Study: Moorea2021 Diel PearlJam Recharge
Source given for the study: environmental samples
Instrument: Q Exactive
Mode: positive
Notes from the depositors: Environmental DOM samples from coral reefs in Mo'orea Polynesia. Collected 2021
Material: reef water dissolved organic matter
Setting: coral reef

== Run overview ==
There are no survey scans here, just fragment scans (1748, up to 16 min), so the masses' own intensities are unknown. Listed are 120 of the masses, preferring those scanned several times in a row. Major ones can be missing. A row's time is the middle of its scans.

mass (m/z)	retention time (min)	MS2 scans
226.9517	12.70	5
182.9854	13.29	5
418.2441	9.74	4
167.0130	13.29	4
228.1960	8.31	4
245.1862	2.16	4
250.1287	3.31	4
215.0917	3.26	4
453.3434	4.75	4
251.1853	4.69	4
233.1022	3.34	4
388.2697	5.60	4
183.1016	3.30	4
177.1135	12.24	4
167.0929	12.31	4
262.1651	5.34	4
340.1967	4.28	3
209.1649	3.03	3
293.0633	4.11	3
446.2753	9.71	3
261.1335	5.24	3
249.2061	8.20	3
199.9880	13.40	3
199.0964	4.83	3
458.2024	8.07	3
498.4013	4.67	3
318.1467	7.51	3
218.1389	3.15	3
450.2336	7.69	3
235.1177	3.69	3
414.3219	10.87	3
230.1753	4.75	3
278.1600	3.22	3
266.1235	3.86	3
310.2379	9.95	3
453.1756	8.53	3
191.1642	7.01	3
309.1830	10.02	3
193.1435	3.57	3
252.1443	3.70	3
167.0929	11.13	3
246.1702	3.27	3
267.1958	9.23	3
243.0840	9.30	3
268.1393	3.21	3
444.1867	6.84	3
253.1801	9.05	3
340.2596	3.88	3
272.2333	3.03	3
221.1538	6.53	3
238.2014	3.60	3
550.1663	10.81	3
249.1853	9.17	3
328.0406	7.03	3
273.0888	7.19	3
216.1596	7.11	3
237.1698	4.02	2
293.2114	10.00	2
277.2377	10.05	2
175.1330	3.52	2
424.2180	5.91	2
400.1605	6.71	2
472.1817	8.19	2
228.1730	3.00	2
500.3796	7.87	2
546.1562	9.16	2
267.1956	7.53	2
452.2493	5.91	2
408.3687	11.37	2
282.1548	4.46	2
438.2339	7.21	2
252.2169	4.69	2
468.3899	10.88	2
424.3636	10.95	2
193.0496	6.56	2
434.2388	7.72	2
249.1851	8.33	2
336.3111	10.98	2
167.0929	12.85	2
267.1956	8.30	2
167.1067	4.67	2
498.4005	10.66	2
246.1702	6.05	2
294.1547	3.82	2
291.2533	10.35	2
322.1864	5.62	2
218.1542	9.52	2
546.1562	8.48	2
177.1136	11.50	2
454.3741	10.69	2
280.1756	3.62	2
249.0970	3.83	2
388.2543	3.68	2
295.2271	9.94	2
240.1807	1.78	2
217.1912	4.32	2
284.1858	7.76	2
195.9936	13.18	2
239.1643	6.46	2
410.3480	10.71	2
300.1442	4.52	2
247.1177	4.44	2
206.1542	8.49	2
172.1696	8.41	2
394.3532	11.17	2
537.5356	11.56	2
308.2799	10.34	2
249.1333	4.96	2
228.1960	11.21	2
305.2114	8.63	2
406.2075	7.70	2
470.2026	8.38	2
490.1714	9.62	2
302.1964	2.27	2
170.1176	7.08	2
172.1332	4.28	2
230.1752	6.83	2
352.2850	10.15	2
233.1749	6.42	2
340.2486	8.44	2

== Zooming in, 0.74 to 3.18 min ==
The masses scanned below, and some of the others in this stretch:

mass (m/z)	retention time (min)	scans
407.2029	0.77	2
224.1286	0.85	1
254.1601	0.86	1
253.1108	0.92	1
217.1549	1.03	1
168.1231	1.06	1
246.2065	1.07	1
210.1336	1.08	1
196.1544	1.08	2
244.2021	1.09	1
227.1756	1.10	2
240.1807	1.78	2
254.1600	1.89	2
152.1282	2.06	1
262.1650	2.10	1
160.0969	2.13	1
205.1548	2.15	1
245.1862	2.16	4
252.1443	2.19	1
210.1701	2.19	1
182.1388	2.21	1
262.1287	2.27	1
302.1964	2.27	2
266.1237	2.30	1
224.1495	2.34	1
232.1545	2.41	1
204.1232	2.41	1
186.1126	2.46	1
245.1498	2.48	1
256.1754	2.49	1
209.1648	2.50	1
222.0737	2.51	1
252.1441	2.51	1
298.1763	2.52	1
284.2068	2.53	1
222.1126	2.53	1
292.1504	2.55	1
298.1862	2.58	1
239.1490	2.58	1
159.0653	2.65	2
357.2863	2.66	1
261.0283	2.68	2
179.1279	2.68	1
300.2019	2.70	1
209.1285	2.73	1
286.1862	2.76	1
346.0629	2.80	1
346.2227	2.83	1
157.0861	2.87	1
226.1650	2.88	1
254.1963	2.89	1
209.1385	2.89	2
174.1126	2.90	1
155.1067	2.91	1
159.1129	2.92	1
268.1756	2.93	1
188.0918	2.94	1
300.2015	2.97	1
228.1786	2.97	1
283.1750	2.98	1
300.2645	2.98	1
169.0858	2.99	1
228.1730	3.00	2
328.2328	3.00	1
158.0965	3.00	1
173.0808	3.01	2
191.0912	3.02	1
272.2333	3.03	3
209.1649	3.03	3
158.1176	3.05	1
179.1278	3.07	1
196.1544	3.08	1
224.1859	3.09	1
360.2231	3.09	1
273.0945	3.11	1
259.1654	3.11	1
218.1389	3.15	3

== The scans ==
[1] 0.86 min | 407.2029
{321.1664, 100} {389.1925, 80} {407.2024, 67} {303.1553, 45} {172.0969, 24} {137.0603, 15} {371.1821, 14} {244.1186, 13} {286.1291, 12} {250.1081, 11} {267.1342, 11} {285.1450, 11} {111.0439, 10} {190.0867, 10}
Tentative composition C17H31N2O9+. This scan alone may not settle the call. Confidence 0.69.
Peaks: 111.0439 C6H7O2+; 137.0603 C8H9O2+; 172.0969 C8H14NO3+; 190.0867 C11H12NO2+; 244.1186 C11H18NO5+; 285.1450 C13H21N2O5+; 286.1291 C13H20NO6+; 303.1553 C13H23N2O6+; 321.1664 C13H25N2O7+; 371.1821 C17H27N2O7+; 389.1925 C17H29N2O8+; 407.2024 C17H31N2O9+ (precursor)

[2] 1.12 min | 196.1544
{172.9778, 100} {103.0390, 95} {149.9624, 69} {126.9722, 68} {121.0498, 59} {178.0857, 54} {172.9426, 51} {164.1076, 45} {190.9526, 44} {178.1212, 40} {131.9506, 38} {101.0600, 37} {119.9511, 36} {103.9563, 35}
Tentative composition C8H22NO4+. This scan alone may not settle the call.

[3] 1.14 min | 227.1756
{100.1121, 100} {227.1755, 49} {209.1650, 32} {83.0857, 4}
[M+H]+ of C12H22N2O2; best candidate, uncertain: 1,8-diazacyclotetradecane-2,7-dione, O=C1CCCCC(=O)NCCCCCCN1. Confidence 0.65.
Peaks: 83.0857 C6H11+; 100.1121 C6H14N+; 209.1650 C12H21N2O+; 227.1755 C12H23N2O2+ (precursor)
Chance of each structure for C12H22N2O2 [M+H]+: 65% 1,8-diazacyclotetradecane-2,7-dione, O=C1CCCCC(=O)NCCCCCCN1; 35% none of these

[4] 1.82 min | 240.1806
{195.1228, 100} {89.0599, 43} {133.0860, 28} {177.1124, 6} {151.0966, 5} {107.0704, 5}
Likely 3,6,9,12-Tetraoxatetradecan-1-ol, CCOCCOCCOCCOCCO (C10H22O5, [M+NH4]+). Confidence 0.73. Likely class: Organooxygen compounds.
Peaks: 89.0599 C4H9O2+; 107.0704 C4H11O3+ (piece *OCCOCCO); 151.0966 C6H15O4+ (piece *OCCOCCOCCO); 177.1124 C8H17O4+; 195.1228 C8H19O5+
Chance of each structure for C10H22O5 [M+NH4]+: 73% 3,6,9,12-Tetraoxatetradecan-1-ol, CCOCCOCCOCCOCCO; 27% none of these

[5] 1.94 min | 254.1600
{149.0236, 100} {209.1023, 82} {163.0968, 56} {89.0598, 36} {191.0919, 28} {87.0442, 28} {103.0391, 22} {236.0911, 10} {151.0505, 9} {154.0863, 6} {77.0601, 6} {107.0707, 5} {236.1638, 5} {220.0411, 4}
Tentative composition C10H24NO6+. Confidence 0.59.
Peaks: 77.0601 C3H9O2+; 87.0442 C4H7O2+; 89.0598 C4H9O2+; 103.0391 C4H7O3+; 107.0707 C4H11O3+; 154.0863 C8H12NO2+; 163.0968 C7H15O4+; 191.0919 C8H15O5+; 209.1023 C8H17O6+

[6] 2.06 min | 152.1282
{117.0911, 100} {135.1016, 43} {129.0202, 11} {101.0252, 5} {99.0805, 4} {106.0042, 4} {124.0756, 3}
C6H18NO3+; most likely C6H14O3 as [M+NH4]+. No structure assigned. Confidence 0.97.
Peaks: 99.0805 C6H11O+; 117.0911 C6H13O2+; 135.1016 C6H15O3+
Chance of each structure for C6H14O3 [M+NH4]+: 25% Trimethylolpropane, CCC(CO)(CO)CO; 13% 1,1'-oxydi-2-propanol, CC(O)COCC(C)O; 3% 3-(3-hydroxypropoxy)propan-1-ol, OCCCOCCCO; 59% none of these

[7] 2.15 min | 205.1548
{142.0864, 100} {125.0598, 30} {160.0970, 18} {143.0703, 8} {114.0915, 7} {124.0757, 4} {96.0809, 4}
Ion formula C9H21N2O3+; adduct and structure open. Confidence 1.00.
Peaks: 114.0915 C6H12NO+; 124.0757 C7H10NO+; 142.0864 C7H12NO2+; 160.0970 C7H14NO3+

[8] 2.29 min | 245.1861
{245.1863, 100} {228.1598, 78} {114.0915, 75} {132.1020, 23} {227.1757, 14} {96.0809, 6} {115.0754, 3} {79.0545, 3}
Likely N-(6-aminohexanoyl)-6-aminohexanoic acid, NCCCCCC(=O)NCCCCCC(=O)O (C12H24N2O3, [M+H]+). Confidence 0.74. Likely class: Fatty Acyls.
Peaks: 96.0809 C6H10N+; 114.0915 C6H12NO+ (piece *C(=O)CCCCCN); 115.0754 C6H11O2+ (piece *CCCCCC(=O)O); 132.1020 C6H14NO2+ (piece *NCCCCCC(=O)O); 227.1757 C12H23N2O2+; 228.1598 C12H22NO3+; 245.1863 C12H25N2O3+ (precursor)
Chance of each structure for C12H24N2O3 [M+H]+: 74% N-(6-aminohexanoyl)-6-aminohexanoic acid, NCCCCCC(=O)NCCCCCC(=O)O; 26% none of these

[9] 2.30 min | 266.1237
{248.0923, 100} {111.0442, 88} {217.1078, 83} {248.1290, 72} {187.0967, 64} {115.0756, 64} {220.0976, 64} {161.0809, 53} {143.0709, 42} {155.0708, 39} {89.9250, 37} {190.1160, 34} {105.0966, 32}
Tentative composition C10H20NO7+. The call may need more than this one scan.

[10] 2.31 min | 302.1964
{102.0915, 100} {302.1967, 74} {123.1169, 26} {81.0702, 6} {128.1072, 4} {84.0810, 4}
[M+H]+ of C15H27NO5; best candidate, uncertain: CC1(C)CC(OC(=O)CCC(=O)O)CC(C)(C)N1CCO. Confidence 0.66.
Peaks: 81.0702 C6H9+; 102.0915 C5H12NO+; 123.1169 C9H15+; 302.1967 C15H28NO5+ (precursor)
Chance of each structure for C15H27NO5 [M+H]+: 66% CC1(C)CC(OC(=O)CCC(=O)O)CC(C)(C)N1CCO; 5% CC1(C)CC(O)CC(C)(C)N1CCOC(=O)CCC(=O)O; 4% CCON1C(C)(C)CC(OC(=O)CCC(=O)O)CC1(C)C; 3% CC(O)N1C(C)(C)CC(OC(=O)CCC(=O)O)CC1(C)C; 22% none of these

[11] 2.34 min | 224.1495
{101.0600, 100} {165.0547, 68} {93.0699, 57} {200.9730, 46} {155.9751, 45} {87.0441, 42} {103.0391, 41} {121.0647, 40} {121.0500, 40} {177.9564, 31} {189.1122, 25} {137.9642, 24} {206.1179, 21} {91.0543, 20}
Tentative composition C9H22NO5+. This ion alone may not settle the call. Confidence 0.65.
Peaks: 87.0441 C4H7O2+; 91.0543 C7H7+; 93.0699 C7H9+; 101.0600 C5H9O2+; 103.0391 C4H7O3+; 121.0500 C4H9O4+; 121.0647 C8H9O+; 189.1122 C9H17O4+

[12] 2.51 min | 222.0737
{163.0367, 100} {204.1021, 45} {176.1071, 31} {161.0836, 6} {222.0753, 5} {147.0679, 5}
Ion formula C9H13NNaO4+; adduct and structure open. This ion alone may not settle the call. Confidence 0.98.
Peaks: 163.0367 C7H8NaO3+; 222.0753 C9H13NNaO4+ (precursor)

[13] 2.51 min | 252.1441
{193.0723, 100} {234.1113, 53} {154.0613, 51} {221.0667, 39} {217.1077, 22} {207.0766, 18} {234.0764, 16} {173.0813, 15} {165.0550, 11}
Tentative composition C10H22NO6+. The call may need more than this one scan.

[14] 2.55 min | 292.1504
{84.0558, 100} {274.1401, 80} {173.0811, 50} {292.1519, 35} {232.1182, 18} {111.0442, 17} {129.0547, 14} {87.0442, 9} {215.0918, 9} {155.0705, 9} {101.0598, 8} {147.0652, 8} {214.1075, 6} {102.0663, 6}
Tentative composition C11H22N3O6+. Confidence 0.81.
Peaks: 84.0558 C3H6N3+; 87.0442 C4H7O2+; 101.0598 C5H9O2+; 102.0663 C3H8N3O+; 111.0442 C6H7O2+; 129.0547 C6H9O3+; 147.0652 C6H11O4+; 155.0705 C8H11O3+; 173.0811 C8H13O4+; 214.1075 C10H16NO4+; 215.0918 C10H15O5+; 232.1182 C10H18NO5+; 274.1401 C11H20N3O5+; 292.1519 C11H22N3O6+ (precursor)

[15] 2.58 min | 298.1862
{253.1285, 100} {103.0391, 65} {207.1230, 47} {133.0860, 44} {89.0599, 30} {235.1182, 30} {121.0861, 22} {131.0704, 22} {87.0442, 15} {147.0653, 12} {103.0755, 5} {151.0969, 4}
C12H28NO7+; most likely C12H24O7 as [M+NH4]+. No structure assigned. Confidence 0.97. Likely class: Carboxylic acids and derivatives.
Peaks: 87.0442 C4H7O2+; 89.0599 C4H9O2+; 103.0391 C4H7O3+; 103.0755 C5H11O2+; 121.0861 C5H13O3+; 131.0704 C6H11O3+; 133.0860 C6H13O3+; 147.0653 C6H11O4+; 151.0969 C6H15O4+; 207.1230 C9H19O5+; 235.1182 C10H19O6+; 253.1285 C10H21O7+
Chance of each structure for C12H24O7 [M+NH4]+: 48% CCOC(=O)COCCOCCOCCOCCO; 52% none of these

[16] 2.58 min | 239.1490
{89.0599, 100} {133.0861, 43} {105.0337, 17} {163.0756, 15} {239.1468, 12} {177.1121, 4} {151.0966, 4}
Ion formula C10H23O6+; adduct and structure open. Confidence 1.00. Likely class: Organooxygen compounds. May be an in-source fragment.
Peaks: 89.0599 C4H9O2+; 105.0337 C7H5O+; 133.0861 C6H13O3+; 177.1121 C8H17O4+; 239.1468 C10H23O6+ (precursor)

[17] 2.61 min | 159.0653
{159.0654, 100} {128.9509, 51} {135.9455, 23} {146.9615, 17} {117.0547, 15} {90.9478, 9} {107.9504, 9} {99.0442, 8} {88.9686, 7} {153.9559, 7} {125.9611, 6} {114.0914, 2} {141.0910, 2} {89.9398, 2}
Likely inorganic or metal-containing ion. Confidence 0.80.

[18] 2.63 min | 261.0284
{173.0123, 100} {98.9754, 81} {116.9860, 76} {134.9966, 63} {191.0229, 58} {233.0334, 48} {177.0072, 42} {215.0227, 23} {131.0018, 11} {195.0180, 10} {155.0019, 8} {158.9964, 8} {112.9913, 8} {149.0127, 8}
Likely calcium adduct ion: CaC8H13O7+. Confidence 0.82.

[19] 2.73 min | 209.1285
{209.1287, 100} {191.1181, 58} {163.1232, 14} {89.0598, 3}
Ion formula C11H17N2O2+; adduct and structure open. Confidence 0.99.
Peaks: 163.1232 C10H15N2+; 191.1181 C11H15N2O+; 209.1287 C11H17N2O2+ (precursor)

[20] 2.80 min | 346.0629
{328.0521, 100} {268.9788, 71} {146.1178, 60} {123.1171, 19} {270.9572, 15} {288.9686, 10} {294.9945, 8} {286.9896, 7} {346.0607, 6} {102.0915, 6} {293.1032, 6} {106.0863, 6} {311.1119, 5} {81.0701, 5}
Likely metal adduct ion. Confidence 0.57.

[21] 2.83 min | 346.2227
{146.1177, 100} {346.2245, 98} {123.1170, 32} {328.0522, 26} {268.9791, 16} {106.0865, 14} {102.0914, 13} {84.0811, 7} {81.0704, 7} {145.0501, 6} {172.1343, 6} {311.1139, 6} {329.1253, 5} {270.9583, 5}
Tentative composition C17H32NO6+. The call may need more than this one scan. Confidence 0.62.
Peaks: 81.0704 C6H9+; 84.0811 C5H10N+; 102.0914 C5H12NO+; 106.0865 C4H12NO2+; 123.1170 C9H15+; 145.0501 C6H9O4+; 146.1177 C7H16NO2+; 172.1343 C9H18NO2+; 346.2245 C17H32NO6+ (precursor)
Chance of each structure for C17H31NO6 [M+H]+: 8% CC1(C)CC(O)CC(C)(C)N1CCOC(=O)CCC(=O)OCCO (in silico); 6% COC(=O)CC(OCCN1C(C)(C)CC(O)CC1(C)C)C(=O)OC; 86% none of these

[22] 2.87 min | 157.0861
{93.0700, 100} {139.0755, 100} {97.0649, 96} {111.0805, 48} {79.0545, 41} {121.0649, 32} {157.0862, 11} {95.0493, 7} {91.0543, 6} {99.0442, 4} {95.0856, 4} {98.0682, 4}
Ion formula C8H13O3+; adduct and structure open. Confidence 1.00.
Peaks: 79.0545 C6H7+; 91.0543 C7H7+; 93.0700 C7H9+; 95.0493 C6H7O+; 95.0856 C7H11+; 97.0649 C6H9O+; 99.0442 C5H7O2+; 111.0805 C7H11O+; 121.0649 C8H9O+; 139.0755 C8H11O2+; 157.0862 C8H13O3+ (precursor)

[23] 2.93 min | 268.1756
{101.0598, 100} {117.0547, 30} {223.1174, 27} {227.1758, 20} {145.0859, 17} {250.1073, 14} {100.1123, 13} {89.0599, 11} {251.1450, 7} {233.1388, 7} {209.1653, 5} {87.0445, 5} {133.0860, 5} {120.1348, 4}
C11H26NO6+; most likely C11H22O6 as [M+NH4]+. No structure assigned. Confidence 0.95.
Peaks: 87.0445 C4H7O2+; 89.0599 C4H9O2+; 101.0598 C5H9O2+; 117.0547 C5H9O3+; 133.0860 C6H13O3+; 145.0859 C7H13O3+; 223.1174 C9H19O6+; 233.1388 C11H21O5+

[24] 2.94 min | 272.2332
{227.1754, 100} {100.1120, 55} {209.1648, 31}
Tentative composition C14H30N3O2+. This scan alone may not settle the call. Confidence 0.71.
Peaks: 100.1120 C6H14N+; 209.1648 C12H21N2O+; 227.1754 C12H23N2O2+

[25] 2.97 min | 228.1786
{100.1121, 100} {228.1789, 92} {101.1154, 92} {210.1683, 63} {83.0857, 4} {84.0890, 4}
Ion formula C12H23N2O2+; adduct and structure open. What was isolated is the M+1 isotope of that ion.

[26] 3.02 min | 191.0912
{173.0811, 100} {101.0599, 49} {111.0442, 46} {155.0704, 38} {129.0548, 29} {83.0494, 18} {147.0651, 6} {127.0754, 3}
[M+H]+ of C8H14O5; best candidate, uncertain: 6-(2-hydroxyethoxy)-6-oxohexanoic acid, O=C(O)CCCCC(=O)OCCO. Confidence 0.52.
Peaks: 83.0494 C5H7O+; 101.0599 C5H9O2+; 111.0442 C6H7O2+; 129.0548 C6H9O3+; 147.0651 C6H11O4+; 155.0704 C8H11O3+; 173.0811 C8H13O4+
Chance of each structure for C8H14O5 [M+H]+: 52% 6-(2-hydroxyethoxy)-6-oxohexanoic acid, O=C(O)CCCCC(=O)OCCO; 3% 5-(2-hydroxy-1,3-dioxolan-2-yl)pentanoic acid, O=C(O)CCCCC1(O)OCCO1; 45% none of these

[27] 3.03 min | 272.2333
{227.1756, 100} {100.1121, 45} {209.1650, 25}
Tentative composition C14H30N3O2+. This scan alone may not settle the call. Confidence 0.72.
Peaks: 100.1121 C6H14N+; 209.1650 C12H21N2O+; 227.1756 C12H23N2O2+

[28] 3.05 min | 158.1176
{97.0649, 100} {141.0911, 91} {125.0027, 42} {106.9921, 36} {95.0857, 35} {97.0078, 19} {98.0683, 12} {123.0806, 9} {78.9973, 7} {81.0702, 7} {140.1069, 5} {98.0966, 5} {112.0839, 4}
Ion formula C8H16NO2+; adduct and structure open. Confidence 1.00.
Peaks: 81.0702 C6H9+; 95.0857 C7H11+; 97.0649 C6H9O+; 98.0966 C6H12N+; 123.0806 C8H11O+; 140.1069 C8H14NO+; 141.0911 C8H13O2+

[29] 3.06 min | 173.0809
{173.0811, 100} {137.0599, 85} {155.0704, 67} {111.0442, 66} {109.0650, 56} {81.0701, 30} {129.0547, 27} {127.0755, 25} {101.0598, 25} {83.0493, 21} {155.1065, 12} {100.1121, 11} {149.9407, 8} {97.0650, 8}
Ion formula C8H13O4+; adduct and structure open. Confidence 1.00.
Peaks: 81.0701 C6H9+; 83.0493 C5H7O+; 97.0650 C6H9O+; 101.0598 C5H9O2+; 109.0650 C7H9O+; 111.0442 C6H7O2+; 127.0755 C7H11O2+; 129.0547 C6H9O3+; 137.0599 C8H9O2+; 155.0704 C8H11O3+; 173.0811 C8H13O4+ (precursor)

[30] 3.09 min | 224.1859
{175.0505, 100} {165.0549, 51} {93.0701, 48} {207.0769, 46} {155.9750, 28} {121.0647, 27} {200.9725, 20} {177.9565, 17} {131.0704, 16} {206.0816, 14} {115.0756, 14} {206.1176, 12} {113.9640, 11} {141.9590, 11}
Tentative composition C10H26NO4+. The call may need more than this one scan.

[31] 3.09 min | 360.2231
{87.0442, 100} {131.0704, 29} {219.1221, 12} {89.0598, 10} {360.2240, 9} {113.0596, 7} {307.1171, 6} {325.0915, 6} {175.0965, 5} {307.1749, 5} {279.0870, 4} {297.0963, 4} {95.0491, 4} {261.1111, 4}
Ion formula C14H34NO9+; adduct and structure open. This ion alone may not settle the call. Confidence 0.93.
Peaks: 87.0442 C4H7O2+; 89.0598 C4H9O2+; 95.0491 C6H7O+; 113.0596 C6H9O2+; 131.0704 C6H11O3+; 175.0965 C8H15O4+; 307.1749 C14H27O7+; 360.2240 C14H34NO9+ (precursor)

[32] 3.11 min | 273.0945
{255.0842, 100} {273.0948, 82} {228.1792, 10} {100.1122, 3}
C10H18NaO7+; most likely C10H18O7 as [M+Na]+. No structure assigned. This ion alone may not settle the call. Confidence 0.93.
Peaks: 255.0842 C10H16NaO6+; 273.0948 C10H18NaO7+ (precursor)

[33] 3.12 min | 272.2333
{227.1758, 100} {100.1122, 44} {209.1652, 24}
Tentative composition C14H30N3O2+. This scan alone may not settle the call. Confidence 0.73.
Peaks: 100.1122 C6H14N+; 209.1652 C12H21N2O+; 227.1758 C12H23N2O2+

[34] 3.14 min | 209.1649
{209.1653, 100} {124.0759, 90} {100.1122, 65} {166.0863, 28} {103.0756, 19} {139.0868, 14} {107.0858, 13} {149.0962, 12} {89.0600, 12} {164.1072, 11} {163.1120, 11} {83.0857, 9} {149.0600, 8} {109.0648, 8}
C12H21N2O+; most likely C12H20N2O as [M+H]+. No structure assigned. Confidence 0.81.
Peaks: 83.0857 C6H11+; 100.1122 C6H14N+; 107.0858 C8H11+; 109.0648 C7H9O+; 124.0759 C7H10NO+; 139.0868 C7H11N2O+; 149.0962 C10H13O+; 163.1120 C11H15O+; 164.1072 C10H14NO+; 209.1653 C12H21N2O+ (precursor)

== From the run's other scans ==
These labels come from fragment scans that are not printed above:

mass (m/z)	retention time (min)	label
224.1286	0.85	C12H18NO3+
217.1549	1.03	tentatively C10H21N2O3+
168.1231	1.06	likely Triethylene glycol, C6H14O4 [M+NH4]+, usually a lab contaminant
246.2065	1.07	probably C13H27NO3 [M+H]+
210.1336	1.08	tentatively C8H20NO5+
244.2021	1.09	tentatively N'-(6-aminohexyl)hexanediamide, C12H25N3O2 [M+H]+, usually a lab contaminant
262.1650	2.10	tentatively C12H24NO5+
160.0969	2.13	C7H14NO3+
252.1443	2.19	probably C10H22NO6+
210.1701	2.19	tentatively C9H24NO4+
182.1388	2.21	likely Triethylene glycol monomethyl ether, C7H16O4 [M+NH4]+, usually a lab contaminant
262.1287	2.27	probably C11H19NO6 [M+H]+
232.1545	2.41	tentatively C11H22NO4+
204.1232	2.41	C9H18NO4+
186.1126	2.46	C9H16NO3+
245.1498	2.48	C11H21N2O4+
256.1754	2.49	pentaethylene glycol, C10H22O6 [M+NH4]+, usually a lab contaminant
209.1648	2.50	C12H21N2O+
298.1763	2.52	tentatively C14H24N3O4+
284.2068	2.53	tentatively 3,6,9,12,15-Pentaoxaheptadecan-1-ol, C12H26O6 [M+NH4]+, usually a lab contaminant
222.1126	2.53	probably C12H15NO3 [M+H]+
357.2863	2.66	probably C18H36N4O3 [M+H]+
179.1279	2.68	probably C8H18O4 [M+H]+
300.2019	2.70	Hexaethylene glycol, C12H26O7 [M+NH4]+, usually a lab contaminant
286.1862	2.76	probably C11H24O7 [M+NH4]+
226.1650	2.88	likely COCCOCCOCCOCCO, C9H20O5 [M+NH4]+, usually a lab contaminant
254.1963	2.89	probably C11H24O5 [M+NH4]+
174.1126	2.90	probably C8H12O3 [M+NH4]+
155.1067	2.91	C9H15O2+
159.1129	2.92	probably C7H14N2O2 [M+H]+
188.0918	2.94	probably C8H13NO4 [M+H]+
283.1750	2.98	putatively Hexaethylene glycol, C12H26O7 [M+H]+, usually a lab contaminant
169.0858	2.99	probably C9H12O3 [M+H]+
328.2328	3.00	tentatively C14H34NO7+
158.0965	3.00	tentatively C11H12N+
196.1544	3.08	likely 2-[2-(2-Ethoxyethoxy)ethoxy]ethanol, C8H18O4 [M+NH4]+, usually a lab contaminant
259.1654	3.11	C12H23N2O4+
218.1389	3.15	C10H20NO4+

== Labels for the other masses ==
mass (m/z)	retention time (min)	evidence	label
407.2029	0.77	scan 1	tentatively C17H31N2O9+
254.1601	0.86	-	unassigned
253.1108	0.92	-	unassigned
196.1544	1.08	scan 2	tentatively C8H22NO4+
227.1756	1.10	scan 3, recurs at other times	tentatively 1,8-diazacyclotetradecane-2,7-dione, C12H22N2O2 [M+H]+, usually a lab contaminant (perhaps background, or a peak's tail)
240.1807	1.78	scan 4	likely 3,6,9,12-Tetraoxatetradecan-1-ol, C10H22O5 [M+NH4]+, usually a lab contaminant
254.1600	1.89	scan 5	tentatively C10H24NO6+
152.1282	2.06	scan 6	probably C6H14O3 [M+NH4]+
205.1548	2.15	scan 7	C9H21N2O3+
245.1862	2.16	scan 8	likely N-(6-aminohexanoyl)-6-aminohexanoic acid, C12H24N2O3 [M+H]+, usually a lab contaminant
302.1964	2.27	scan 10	tentatively CC1(C)CC(OC(=O)CCC(=O)O)CC(C)(C)N1CCO, C15H27NO5 [M+H]+, usually a lab contaminant
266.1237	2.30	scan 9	tentatively C10H20NO7+
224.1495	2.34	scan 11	tentatively C9H22NO5+
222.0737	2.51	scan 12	probably C9H13NNaO4+
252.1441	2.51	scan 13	tentatively C10H22NO6+
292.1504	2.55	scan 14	tentatively C11H22N3O6+
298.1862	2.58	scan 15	probably C12H24O7 [M+NH4]+
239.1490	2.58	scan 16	C10H23O6+
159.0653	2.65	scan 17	probably an inorganic or metal-containing ion
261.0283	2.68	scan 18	probably a calcium adduct ion
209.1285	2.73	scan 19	C11H17N2O2+
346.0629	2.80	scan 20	probably a metal adduct ion
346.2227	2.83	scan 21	tentatively C17H32NO6+
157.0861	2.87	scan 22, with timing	probably [M+H]+ of the molecule that gives 174.1126 (C8H12O3)
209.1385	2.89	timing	probably [M+H]+ of the molecule that gives 226.1650 (likely COCCOCCOCCOCCO), usually a lab contaminant
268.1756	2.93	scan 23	probably C11H22O6 [M+NH4]+
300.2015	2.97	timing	probably [M+NH4]+ of the molecule that gives 283.1750 (putatively Hexaethylene glycol), usually a lab contaminant
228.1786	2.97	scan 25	perhaps an isotope peak of C12H23N2O2+
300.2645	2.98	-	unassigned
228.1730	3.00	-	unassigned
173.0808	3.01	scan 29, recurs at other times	C8H13O4+ (perhaps background, or a peak's tail)
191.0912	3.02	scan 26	tentatively 6-(2-hydroxyethoxy)-6-oxohexanoic acid, C8H14O5 [M+H]+, usually a lab contaminant
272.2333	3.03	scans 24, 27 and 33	tentatively C14H30N3O2+
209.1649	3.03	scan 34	probably C12H20N2O [M+H]+
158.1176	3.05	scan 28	C8H16NO2+
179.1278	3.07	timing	probably [M+H]+ of the molecule that gives 196.1544 (likely 2-[2-(2-Ethoxyethoxy)ethoxy]ethanol), usually a lab contaminant
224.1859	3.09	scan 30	tentatively C10H26NO4+
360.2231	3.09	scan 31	probably C14H34NO9+
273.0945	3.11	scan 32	probably C10H18O7 [M+Na]+

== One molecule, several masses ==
- At 2.88 min, 2 masses probably come from one molecule, likely COCCOCCOCCOCCO (C9H20O5), usually a lab contaminant: 226.1650 [M+NH4]+ and 209.1385 [M+H]+.
- At 2.90 min, 2 masses probably come from one molecule, C8H12O3: 174.1126 [M+NH4]+ and 157.0861 [M+H]+.
- At 2.98 min, 2 masses probably come from one molecule, putatively Hexaethylene glycol (C12H26O7), usually a lab contaminant: 283.1750 [M+H]+ and 300.2015 [M+NH4]+.
- At 3.08 min, 2 masses probably come from one molecule, likely 2-[2-(2-Ethoxyethoxy)ethoxy]ethanol (C8H18O4), usually a lab contaminant: 196.1544 [M+NH4]+ and 179.1278 [M+H]+.